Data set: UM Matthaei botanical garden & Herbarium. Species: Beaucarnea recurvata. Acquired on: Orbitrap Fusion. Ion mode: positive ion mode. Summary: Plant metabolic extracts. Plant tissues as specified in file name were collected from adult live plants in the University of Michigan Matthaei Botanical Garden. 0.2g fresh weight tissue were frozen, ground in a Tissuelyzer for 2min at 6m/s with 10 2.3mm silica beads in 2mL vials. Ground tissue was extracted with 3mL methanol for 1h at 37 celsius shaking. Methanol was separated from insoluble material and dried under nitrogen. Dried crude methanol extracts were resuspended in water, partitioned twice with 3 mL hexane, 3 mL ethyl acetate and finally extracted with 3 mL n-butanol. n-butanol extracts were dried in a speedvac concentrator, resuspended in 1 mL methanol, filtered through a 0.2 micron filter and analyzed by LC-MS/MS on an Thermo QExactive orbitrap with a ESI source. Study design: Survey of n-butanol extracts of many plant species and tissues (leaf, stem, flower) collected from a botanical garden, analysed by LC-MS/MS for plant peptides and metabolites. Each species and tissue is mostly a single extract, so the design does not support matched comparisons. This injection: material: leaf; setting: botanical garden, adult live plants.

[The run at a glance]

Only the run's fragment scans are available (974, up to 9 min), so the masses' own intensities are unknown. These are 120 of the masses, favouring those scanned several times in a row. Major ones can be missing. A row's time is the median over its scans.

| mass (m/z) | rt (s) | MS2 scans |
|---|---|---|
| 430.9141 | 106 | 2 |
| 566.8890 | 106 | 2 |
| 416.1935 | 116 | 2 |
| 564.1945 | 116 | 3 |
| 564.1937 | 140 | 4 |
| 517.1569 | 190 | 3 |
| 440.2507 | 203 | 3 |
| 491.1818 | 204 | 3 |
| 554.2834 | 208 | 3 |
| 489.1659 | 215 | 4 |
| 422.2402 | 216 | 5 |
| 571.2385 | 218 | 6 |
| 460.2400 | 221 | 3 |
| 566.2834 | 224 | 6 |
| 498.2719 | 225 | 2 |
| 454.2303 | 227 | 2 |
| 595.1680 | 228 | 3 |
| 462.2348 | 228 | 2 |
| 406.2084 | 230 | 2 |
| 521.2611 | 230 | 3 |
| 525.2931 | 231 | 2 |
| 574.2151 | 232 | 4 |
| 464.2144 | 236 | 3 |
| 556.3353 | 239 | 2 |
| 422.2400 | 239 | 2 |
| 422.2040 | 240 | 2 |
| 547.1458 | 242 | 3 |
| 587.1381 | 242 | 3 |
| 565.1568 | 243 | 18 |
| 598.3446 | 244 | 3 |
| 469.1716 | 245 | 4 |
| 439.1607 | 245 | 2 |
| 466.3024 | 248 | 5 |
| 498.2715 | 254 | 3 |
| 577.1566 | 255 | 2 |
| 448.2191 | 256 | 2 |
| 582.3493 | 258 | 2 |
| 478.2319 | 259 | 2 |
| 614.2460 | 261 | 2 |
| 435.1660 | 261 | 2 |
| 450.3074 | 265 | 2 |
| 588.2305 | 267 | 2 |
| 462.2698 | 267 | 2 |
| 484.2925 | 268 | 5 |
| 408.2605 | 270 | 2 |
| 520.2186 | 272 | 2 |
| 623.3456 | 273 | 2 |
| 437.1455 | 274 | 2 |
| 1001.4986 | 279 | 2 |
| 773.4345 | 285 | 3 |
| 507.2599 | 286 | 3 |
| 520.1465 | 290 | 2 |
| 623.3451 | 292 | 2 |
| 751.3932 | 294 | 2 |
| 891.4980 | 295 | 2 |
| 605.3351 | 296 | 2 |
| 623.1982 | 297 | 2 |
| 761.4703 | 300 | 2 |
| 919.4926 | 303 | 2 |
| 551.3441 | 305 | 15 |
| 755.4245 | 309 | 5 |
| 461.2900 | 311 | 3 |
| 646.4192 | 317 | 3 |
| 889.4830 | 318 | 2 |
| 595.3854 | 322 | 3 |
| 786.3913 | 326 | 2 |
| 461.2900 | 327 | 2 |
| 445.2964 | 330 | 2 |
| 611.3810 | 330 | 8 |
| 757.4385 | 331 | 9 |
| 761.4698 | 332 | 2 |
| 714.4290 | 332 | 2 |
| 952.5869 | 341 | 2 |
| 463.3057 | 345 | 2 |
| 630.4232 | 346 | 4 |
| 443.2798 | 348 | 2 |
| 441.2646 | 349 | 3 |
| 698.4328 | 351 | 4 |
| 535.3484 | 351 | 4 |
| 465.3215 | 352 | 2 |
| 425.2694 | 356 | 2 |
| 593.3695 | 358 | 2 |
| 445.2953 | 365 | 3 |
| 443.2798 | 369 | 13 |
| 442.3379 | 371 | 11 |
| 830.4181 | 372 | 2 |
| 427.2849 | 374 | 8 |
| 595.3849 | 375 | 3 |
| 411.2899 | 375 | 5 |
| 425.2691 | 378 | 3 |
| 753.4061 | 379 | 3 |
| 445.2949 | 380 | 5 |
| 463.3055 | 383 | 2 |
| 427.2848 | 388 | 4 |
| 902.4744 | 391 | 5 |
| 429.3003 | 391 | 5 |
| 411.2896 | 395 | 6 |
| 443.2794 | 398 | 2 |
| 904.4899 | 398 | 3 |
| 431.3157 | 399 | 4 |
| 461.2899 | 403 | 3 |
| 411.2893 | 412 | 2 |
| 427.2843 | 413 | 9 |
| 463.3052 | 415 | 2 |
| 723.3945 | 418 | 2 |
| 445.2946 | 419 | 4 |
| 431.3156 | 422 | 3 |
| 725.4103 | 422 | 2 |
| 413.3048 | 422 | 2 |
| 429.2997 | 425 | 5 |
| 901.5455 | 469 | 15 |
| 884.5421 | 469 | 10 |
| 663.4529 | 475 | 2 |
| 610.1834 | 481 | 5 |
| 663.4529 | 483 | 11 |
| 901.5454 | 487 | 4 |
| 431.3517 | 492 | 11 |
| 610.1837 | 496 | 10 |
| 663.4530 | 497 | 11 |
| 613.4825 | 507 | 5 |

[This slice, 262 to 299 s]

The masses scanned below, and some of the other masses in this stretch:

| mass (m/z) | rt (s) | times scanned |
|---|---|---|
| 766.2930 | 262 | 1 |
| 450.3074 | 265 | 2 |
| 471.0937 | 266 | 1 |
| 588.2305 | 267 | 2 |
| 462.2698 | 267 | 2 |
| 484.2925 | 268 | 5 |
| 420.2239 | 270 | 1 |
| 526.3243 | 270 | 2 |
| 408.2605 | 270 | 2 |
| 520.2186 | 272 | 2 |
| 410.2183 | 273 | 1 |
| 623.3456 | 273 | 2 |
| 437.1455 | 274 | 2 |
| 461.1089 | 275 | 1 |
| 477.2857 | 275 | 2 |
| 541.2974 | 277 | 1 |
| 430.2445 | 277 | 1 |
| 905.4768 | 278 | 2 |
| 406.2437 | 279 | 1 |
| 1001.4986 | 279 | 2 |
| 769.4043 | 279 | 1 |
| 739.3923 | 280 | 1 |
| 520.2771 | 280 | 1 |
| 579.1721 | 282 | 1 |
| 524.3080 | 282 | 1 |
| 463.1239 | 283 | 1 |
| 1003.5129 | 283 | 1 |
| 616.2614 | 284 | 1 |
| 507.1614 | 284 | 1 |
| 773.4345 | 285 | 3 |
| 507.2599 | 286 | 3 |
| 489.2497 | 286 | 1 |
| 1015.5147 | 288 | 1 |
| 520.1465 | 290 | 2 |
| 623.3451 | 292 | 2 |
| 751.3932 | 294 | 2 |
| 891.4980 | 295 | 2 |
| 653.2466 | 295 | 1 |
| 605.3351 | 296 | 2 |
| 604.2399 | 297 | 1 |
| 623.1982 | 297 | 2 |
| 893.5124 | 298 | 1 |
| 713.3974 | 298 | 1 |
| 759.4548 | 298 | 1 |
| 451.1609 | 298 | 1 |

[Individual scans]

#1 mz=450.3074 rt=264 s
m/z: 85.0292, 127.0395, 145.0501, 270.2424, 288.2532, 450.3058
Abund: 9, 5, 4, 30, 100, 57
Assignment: Likely formula C22H43NO8 ([M+H]+, ion C22H44NO8+).
Assigned peaks:
- 85.0292: C4H5O2+
- 127.0395: C6H7O3+
- 145.0501: C6H9O4+
- 270.2424: C16H32NO2+
- 288.2532: C16H34NO3+
- 450.3058: C22H44NO8+ (precursor)

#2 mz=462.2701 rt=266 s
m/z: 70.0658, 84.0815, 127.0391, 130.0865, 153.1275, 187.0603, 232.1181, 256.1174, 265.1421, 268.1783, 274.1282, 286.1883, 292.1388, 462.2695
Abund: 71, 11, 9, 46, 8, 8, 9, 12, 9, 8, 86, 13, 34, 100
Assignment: Low-mass fragments fit 130.0865 C6H12NO2+, 127.0391 C6H7O3+, 84.0815 C5H10N+, 70.0658 C4H8N+. Often a marker: 70.0658 (proline immonium); isomers are possible.

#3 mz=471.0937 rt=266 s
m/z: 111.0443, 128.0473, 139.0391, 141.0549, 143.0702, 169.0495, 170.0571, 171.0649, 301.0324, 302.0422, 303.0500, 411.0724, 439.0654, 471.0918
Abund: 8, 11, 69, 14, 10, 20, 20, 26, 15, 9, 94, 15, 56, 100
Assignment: Likely formula C23H18O11 ([M+H]+, ion C23H19O11+).
Assigned peaks:
- 111.0443: C6H7O2+
- 139.0391: C7H7O3+
- 141.0549: C7H9O3+
- 143.0702: C7H11O3+
- 169.0495: C8H9O4+
- 170.0571: C8H10O4+•
- 171.0649: C8H11O4+
- 303.0500: C15H11O7+
- 411.0724: C21H15O9+ (C2H4O2 lost)
- 439.0654: C22H15O10+ (CH4O lost)
- 471.0918: C23H19O11+ (precursor)

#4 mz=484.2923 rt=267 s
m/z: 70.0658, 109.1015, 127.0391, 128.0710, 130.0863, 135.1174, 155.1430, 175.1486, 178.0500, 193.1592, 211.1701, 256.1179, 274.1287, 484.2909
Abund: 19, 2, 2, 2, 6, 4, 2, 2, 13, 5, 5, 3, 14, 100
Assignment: Candidate ion formulas, none certain: C25H42NO8+ 0.21. Low-mass fragments fit 135.1174 C10H15+, 130.0863 C6H12NO2+, 128.0710 C6H10NO2+, 127.0391 C6H7O3+, 109.1015 C8H13+, 70.0658 C4H8N+. Often a marker: 70.0658 (proline immonium); isomers are possible.

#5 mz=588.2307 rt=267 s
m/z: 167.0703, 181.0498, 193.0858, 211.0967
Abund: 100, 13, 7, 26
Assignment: Likely formula C26H34O14 ([M+NH4]+, ion C26H38NO14+).
Assigned peaks:
- 167.0703: C9H11O3+
- 181.0498: C9H9O4+
- 193.0858: C11H13O3+
- 211.0967: C11H15O4+

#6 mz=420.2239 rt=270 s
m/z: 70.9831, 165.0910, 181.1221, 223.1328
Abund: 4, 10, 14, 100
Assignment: Candidate ion formulas, none certain: C19H34NO9+ 0.56. The first would be C19H30O9 as [M+NH4]+. If C19H34NO9+: assigned product ions: 223.1328 C13H19O3+, 181.1221 C11H17O2+, 165.0910 C10H13O2+.

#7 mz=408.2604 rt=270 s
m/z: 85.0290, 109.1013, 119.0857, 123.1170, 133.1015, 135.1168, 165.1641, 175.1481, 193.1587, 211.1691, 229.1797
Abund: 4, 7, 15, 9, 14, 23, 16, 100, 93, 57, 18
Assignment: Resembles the [M+NH4]+ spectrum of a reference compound (CC(=O)CCC1=C(C)C(OC2OC(CO)C(O)C(O)C2O)C(O)CC1(C)C, m/z 406.2435); the precursor differs by +H2. So [M+NH4]+ of C19H34O8. The scaffold is a hypothesis.
Assigned peaks:
- 85.0290: C4H5O2+
- 109.1013: C8H13+
- 119.0857: C9H11+
- 123.1170: C9H15+
- 133.1015: C10H13+
- 135.1168: C10H15+
- 165.1641: C12H21+
- 175.1481: C13H19+
- 193.1587: C13H21O+
- 211.1691: C13H23O2+
- 229.1797: C13H25O3+

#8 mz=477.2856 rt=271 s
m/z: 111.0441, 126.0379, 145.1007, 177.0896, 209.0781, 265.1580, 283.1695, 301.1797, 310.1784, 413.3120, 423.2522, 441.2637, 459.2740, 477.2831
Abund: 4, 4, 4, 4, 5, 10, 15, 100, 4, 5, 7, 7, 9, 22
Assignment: Tentative composition C27H41O7+. This scan alone may not settle the call.
Assigned peaks:
- 111.0441: C6H7O2+
- 145.1007: C11H13+
- 283.1695: C19H23O2+
- 301.1797: C19H25O3+
- 423.2522: C27H35O4+ (3 H2O lost)
- 441.2637: C27H37O5+ (2 H2O lost)
- 459.2740: C27H39O6+ (H2O lost)
- 477.2831: C27H41O7+ (precursor)

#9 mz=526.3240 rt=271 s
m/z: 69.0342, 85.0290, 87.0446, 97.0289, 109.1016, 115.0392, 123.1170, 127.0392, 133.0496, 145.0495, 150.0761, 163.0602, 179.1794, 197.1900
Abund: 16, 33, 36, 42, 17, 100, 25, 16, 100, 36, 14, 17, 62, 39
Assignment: [M+NH4]+ of C24H44O11; a weak lead is CC(O)CCC1C(C)CC(OC2OC(COC3OCC(O)(CO)C3O)C(O)C(O)C2O)CC1(C)C or something close to it.
Assigned peaks:
- 69.0342: C4H5O+
- 85.0290: C4H5O2+
- 87.0446: C4H7O2+
- 97.0289: C5H5O2+
- 109.1016: C8H13+
- 115.0392: C5H7O3+
- 123.1170: C9H15+
- 127.0392: C6H7O3+
- 133.0496: C5H9O4+
- 145.0495: C6H9O4+
- 150.0761: C5H12NO4+
- 163.0602: C6H11O5+
- 179.1794: C13H23+
- 197.1900: C13H25O+

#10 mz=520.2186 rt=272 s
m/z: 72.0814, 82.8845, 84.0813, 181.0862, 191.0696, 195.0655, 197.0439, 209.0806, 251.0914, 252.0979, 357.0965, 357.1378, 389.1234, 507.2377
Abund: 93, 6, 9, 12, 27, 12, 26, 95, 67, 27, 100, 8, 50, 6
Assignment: Likely formula C26H33NO10 ([M+H]+, ion C26H34NO10+). This scan alone may not settle the call.
Assigned peaks:
- 72.0814: C4H10N+
- 84.0813: C5H10N+
- 181.0862: C10H13O3+
- 191.0696: C11H11O3+
- 195.0655: C10H11O4+
- 197.0439: C9H9O5+
- 209.0806: C11H13O4+
- 251.0914: C13H15O5+
- 357.0965: C19H17O7+
- 389.1234: C20H21O8+

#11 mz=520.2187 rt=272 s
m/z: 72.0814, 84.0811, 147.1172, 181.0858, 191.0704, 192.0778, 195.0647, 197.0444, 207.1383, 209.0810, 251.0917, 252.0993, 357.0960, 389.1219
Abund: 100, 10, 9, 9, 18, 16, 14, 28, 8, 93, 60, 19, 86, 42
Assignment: Candidate ion formulas, none certain: C26H34NO10+ 0.65. If C26H34NO10+: peaks explained: 389.1219 C20H21O8+, 357.0960 C19H17O7+, 251.0917 C13H15O5+, 209.0810 C11H13O4+, 207.1383 C13H19O2+, 197.0444 C9H9O5+, 195.0647 C10H11O4+, 191.0704 C11H11O3+, 181.0858 C10H13O3+, 147.1172 C11H15+.

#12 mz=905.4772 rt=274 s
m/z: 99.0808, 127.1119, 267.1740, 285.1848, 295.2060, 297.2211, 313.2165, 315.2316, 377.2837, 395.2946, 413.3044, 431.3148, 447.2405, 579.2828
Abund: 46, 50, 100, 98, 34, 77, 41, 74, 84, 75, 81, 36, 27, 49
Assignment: Ion formula C44H73O19+; adduct and structure open. Likely class: Steroids and steroid derivatives.
Assigned peaks:
- 99.0808: C6H11O+
- 127.1119: C8H15O+
- 267.1740: C19H23O+
- 285.1848: C19H25O2+
- 295.2060: C21H27O+
- 297.2211: C21H29O+
- 313.2165: C21H29O2+
- 315.2316: C21H31O2+
- 377.2837: C27H37O+
- 395.2946: C27H39O2+
- 413.3044: C27H41O3+
- 431.3148: C27H43O4+
- 447.2405: C25H35O7+
- 579.2828: C30H43O11+

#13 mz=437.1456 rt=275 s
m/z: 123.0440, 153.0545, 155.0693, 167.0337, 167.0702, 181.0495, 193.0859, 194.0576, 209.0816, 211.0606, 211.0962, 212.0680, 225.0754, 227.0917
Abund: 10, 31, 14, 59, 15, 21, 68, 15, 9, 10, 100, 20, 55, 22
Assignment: Tentative composition C21H25O10+.
Assigned peaks:
- 123.0440: C7H7O2+
- 153.0545: C8H9O3+
- 167.0337: C8H7O4+
- 167.0702: C9H11O3+
- 181.0495: C9H9O4+
- 193.0859: C11H13O3+
- 194.0576: C10H10O4+•
- 209.0816: C11H13O4+
- 211.0606: C10H11O5+
- 211.0962: C11H15O4+
- 212.0680: C10H12O5+•
- 225.0754: C11H13O5+
- 227.0917: C11H15O5+

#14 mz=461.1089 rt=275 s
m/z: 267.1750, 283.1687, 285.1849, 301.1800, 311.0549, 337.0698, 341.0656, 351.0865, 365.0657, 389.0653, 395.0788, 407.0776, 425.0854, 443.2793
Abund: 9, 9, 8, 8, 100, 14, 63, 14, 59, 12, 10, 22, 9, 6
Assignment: Likely formula C22H20O11 ([M+H]+, ion C22H21O11+).
Assigned peaks:
- 311.0549: C17H11O6+
- 337.0698: C19H13O6+
- 341.0656: C18H13O7+
- 351.0865: C20H15O6+
- 365.0657: C20H13O7+
- 389.0653: C22H13O7+
- 407.0776: C22H15O8+ (3 H2O lost)
- 425.0854: C22H17O9+ (2 H2O lost)

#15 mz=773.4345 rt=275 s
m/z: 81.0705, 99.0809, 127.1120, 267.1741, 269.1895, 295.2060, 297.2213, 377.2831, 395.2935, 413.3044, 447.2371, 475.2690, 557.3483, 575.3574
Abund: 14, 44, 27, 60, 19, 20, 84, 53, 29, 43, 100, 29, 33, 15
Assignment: Tentative composition C39H65O15+.
Assigned peaks:
- 81.0705: C6H9+
- 99.0809: C6H11O+
- 127.1120: C8H15O+
- 267.1741: C19H23O+
- 269.1895: C19H25O+
- 295.2060: C21H27O+
- 297.2213: C21H29O+
- 377.2831: C27H37O+
- 395.2935: C27H39O2+
- 413.3044: C27H41O3+
- 447.2371: C25H35O7+
- 475.2690: C27H39O7+
- 575.3574: C33H51O8+

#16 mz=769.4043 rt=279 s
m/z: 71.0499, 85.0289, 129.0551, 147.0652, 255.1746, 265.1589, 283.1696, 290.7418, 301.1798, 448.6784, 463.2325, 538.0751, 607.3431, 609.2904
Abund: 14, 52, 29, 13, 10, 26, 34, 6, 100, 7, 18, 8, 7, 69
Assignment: Low-mass fragments fit 129.0551 C6H9O3+, 85.0289 C4H5O2+, 71.0499 C4H7O+.

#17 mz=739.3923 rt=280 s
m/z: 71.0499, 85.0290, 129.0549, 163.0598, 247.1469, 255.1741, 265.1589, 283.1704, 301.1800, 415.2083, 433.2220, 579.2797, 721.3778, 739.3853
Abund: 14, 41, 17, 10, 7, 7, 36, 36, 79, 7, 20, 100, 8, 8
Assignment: Candidate ion formulas, none certain: C38H59O14+ 0.65. The first would be C38H58O14 as [M+H]+. If C38H59O14+: fragments: 721.3778 C38H57O13+, 579.2797 C30H43O11+, 433.2220 C24H33O7+, 301.1800 C19H25O3+, 283.1704 C19H23O2+, 265.1589 C19H21O+, 255.1741 C18H23O+, 163.0598 C6H11O5+, 129.0549 C6H9O3+, 85.0290 C4H5O2+, 71.0499 C4H7O+.

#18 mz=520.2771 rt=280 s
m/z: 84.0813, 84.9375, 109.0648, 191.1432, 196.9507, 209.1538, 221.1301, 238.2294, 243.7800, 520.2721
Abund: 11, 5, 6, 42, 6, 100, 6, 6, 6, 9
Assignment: [M+NH4]+ of C24H38O11; a weak lead is CC1=C(C=CC(C)OC2OC(CO)C(O)C(O)C2OC2OCC(O)(CO)C2O)C(C)(C)CC(=O)C1 or something close to it.
Assigned peaks:
- 109.0648: C7H9O+
- 191.1432: C13H19O+
- 209.1538: C13H21O2+
- 520.2721: C24H42NO11+ (precursor)
Possible structures for C24H38O11 [M+NH4]+ (probability):
- CC1=C(C=CC(C)OC2OC(CO)C(O)C(O)C2OC2OCC(O)(CO)C2O)C(C)(C)CC(=O)C1, p=13%
- CC(=O)C=CC1=C(C)CC(OC2OC(COC3OCC(O)(CO)C3O)C(O)C(O)C2O)CC1(C)C, p=12%
- Eriojaposide A, CC1=CC(=O)CC(C)(C)C1C=CC(C)OC1OC(COC2OCC(O)C(O)C2O)C(O)C(O)C1O, p=3%
- other, p=72%

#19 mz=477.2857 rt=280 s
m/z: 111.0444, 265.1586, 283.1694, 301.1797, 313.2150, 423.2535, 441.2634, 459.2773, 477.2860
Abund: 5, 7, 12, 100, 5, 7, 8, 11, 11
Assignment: Tentative composition C27H41O7+. This scan alone may not settle the call.
Assigned peaks:
- 111.0444: C6H7O2+
- 283.1694: C19H23O2+
- 301.1797: C19H25O3+
- 313.2150: C21H29O2+
- 423.2535: C27H35O4+ (3 H2O lost)
- 441.2634: C27H37O5+ (2 H2O lost)
- 477.2860: C27H41O7+ (precursor)

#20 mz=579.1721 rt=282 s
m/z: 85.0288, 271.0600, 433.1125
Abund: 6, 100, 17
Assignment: [M+H]+ of C27H30O14; a weak lead is Rhoifolin, CC1OC(OC2C(Oc3cc(O)c4c(=O)cc(-c5ccc(O)cc5)oc4c3)OC(CO)C(O)C2O)C(O)C(O)C1O or something close to it. Likely class: Flavonoids.
Assigned peaks:
- 85.0288: C4H5O2+
- 271.0600: C15H11O5+
- 433.1125: C21H21O10+

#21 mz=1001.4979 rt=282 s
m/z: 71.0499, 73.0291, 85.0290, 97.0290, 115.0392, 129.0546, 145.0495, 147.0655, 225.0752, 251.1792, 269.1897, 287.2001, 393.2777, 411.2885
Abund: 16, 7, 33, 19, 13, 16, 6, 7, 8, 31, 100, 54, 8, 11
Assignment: Likely formula C49H76O21 ([M+H]+, ion C49H77O21+). Likely class: Steroids and steroid derivatives.
Assigned peaks:
- 71.0499: C4H7O+
- 73.0291: C3H5O2+
- 85.0290: C4H5O2+
- 97.0290: C5H5O2+
- 115.0392: C5H7O3+
- 129.0546: C6H9O3+
- 145.0495: C6H9O4+
- 147.0655: C6H11O4+
- 225.0752: C11H13O5+
- 251.1792: C19H23+
- 269.1897: C19H25O+
- 287.2001: C19H27O2+
- 393.2777: C27H37O2+
- 411.2885: C27H39O3+

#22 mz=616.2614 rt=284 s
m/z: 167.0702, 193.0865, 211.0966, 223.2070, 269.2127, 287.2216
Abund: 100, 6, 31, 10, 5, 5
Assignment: Tentative composition C28H42NO14+.
Assigned peaks:
- 167.0702: C9H11O3+
- 193.0865: C11H13O3+
- 211.0966: C11H15O4+
- 223.2070: C15H27O+
- 269.2127: C16H29O3+
- 287.2216: C16H31O4+
Possible structures for C28H38O14 [M+NH4]+ (probability):
- COc1cc(C2OC(c3cc(OC)c(OC4OC(CO)C(O)C(O)C4O)c(OC)c3)C(CO)C2CO)cc(OC)c1O, p=7%
- COc1cc(CC2(OC3OC(CO)C(O)C(O)C3O)COC(c3cc(OC)c(O)c(OC)c3)C2CO)cc(OC)c1O, p=3%
- other, p=90%

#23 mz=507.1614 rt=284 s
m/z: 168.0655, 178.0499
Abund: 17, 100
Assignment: Candidate ion formulas, none certain: C23H27N2O11+ 0.47; C24H31N2O6S2+ 0.09.

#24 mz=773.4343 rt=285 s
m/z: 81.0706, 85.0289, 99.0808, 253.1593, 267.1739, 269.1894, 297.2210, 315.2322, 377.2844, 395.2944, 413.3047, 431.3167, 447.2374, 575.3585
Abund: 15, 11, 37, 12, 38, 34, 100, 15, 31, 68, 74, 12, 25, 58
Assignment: Tentative composition C39H65O15+.
Assigned peaks:
- 81.0706: C6H9+
- 85.0289: C4H5O2+
- 99.0808: C6H11O+
- 253.1593: C18H21O+
- 267.1739: C19H23O+
- 269.1894: C19H25O+
- 297.2210: C21H29O+
- 315.2322: C21H31O2+
- 377.2844: C27H37O+
- 395.2944: C27H39O2+
- 413.3047: C27H41O3+
- 431.3167: C27H43O4+
- 447.2374: C25H35O7+
- 575.3585: C33H51O8+

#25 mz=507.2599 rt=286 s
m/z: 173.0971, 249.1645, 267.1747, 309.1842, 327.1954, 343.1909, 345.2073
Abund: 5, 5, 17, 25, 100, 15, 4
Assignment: Tentative composition C27H39O9+.
Assigned peaks:
- 173.0971: C12H13O+
- 249.1645: C19H21+
- 267.1747: C19H23O+
- 309.1842: C21H25O2+
- 327.1954: C21H27O3+
- 343.1909: C21H27O4+
- 345.2073: C21H29O4+

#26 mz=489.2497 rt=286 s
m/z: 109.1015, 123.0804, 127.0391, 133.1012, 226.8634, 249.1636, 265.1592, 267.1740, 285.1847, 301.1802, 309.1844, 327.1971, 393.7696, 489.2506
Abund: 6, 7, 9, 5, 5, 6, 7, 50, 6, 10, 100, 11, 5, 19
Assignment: Tentative composition C27H37O8+.
Assigned peaks:
- 109.1015: C8H13+
- 123.0804: C8H11O+
- 127.0391: C6H7O3+
- 133.1012: C10H13+
- 249.1636: C19H21+
- 265.1592: C19H21O+
- 267.1740: C19H23O+
- 285.1847: C19H25O2+
- 301.1802: C19H25O3+
- 309.1844: C21H25O2+
- 327.1971: C21H27O3+
- 489.2506: C27H37O8+ (precursor)

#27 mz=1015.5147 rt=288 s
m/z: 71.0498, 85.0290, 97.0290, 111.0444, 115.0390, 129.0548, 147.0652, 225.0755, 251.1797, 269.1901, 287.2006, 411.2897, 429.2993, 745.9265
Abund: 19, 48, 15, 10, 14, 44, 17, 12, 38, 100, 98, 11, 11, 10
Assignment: Ion formula C50H79O21+; adduct and structure open. Likely class: Steroids and steroid derivatives.
Assigned peaks:
- 71.0498: C4H7O+
- 85.0290: C4H5O2+
- 97.0290: C5H5O2+
- 111.0444: C6H7O2+
- 115.0390: C5H7O3+
- 129.0548: C6H9O3+
- 147.0652: C6H11O4+
- 225.0755: C11H13O5+
- 251.1797: C19H23+
- 269.1901: C19H25O+
- 287.2006: C19H27O2+
- 411.2897: C27H39O3+
- 429.2993: C27H41O4+

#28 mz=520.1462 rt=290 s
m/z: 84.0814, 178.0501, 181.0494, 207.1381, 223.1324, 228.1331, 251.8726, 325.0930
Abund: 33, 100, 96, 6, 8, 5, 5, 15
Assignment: Candidate ion formulas, none certain: C24H26NO12+ 0.66. If C24H26NO12+: fragment formulas: 325.0930 C15H17O8+, 223.1324 C13H19O3+, 207.1381 C13H19O2+, 181.0494 C9H9O4+, 178.0501 C9H8NO3+.

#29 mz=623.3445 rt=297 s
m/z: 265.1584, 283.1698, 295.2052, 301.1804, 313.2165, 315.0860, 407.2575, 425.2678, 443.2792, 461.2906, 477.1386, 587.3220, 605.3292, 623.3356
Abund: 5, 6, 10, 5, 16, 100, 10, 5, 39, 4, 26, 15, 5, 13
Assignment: Tentative composition C33H51O11+.
Assigned peaks:
- 265.1584: C19H21O+
- 283.1698: C19H23O2+
- 295.2052: C21H27O+
- 301.1804: C19H25O3+
- 313.2165: C21H29O2+
- 315.0860: C17H15O6+
- 425.2678: C27H37O4+
- 443.2792: C27H39O5+
- 461.2906: C27H41O6+
- 587.3220: C33H47O9+ (2 H2O lost)

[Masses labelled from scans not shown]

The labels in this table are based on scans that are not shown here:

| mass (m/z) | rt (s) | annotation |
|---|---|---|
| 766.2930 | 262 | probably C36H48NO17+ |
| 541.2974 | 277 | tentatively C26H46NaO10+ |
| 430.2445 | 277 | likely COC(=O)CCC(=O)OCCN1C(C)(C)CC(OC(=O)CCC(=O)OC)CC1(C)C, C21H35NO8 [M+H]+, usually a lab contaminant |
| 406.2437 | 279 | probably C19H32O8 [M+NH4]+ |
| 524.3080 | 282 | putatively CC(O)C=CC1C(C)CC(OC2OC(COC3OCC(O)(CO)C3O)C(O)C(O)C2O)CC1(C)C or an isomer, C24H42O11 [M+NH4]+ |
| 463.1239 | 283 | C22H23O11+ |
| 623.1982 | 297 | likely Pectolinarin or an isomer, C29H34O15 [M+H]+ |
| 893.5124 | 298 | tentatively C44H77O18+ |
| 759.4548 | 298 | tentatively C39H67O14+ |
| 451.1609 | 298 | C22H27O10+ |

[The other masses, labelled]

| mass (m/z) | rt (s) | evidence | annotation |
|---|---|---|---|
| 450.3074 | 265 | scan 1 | probably C22H43NO8 [M+H]+ |
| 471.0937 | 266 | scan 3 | probably C23H18O11 [M+H]+ |
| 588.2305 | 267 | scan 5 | probably C26H34O14 [M+NH4]+ |
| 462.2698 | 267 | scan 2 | unlabelled |
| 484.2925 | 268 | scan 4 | unlabelled |
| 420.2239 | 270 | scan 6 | unlabelled |
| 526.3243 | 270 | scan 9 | tentatively CC(O)CCC1C(C)CC(OC2OC(COC3OCC(O)(CO)C3O)C(O)C(O)C2O)CC1(C)C or an isomer, C24H44O11 [M+NH4]+ |
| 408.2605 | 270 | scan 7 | probably C19H34O8 [M+NH4]+ |
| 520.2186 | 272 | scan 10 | probably C26H33NO10 [M+H]+ |
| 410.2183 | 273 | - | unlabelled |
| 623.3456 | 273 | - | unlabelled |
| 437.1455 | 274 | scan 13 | tentatively C21H25O10+ |
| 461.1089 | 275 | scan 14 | probably C22H20O11 [M+H]+ |
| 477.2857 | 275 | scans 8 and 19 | tentatively C27H41O7+ |
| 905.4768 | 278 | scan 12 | C44H73O19+ |
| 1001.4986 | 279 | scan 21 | probably C49H76O21 [M+H]+ |
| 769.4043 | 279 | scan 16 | unlabelled |
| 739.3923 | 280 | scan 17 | unlabelled |
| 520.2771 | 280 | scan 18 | tentatively CC1=C(C=CC(C)OC2OC(CO)C(O)C(O)C2OC2OCC(O)(CO)C2O)C(C)(C)CC(=O)C1 or an isomer, C24H38O11 [M+NH4]+ |
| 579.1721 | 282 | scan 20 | tentatively Rhoifolin or an isomer, C27H30O14 [M+H]+ |
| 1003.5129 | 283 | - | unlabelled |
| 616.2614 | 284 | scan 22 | tentatively C28H42NO14+ |
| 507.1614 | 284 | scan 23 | unlabelled |
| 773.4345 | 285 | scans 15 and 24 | tentatively C39H65O15+ |
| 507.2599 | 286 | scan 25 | tentatively C27H39O9+ |
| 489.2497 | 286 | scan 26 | tentatively C27H37O8+ |
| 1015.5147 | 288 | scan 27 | C50H79O21+ |
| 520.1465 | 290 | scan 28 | unlabelled |
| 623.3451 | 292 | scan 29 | tentatively C33H51O11+ |
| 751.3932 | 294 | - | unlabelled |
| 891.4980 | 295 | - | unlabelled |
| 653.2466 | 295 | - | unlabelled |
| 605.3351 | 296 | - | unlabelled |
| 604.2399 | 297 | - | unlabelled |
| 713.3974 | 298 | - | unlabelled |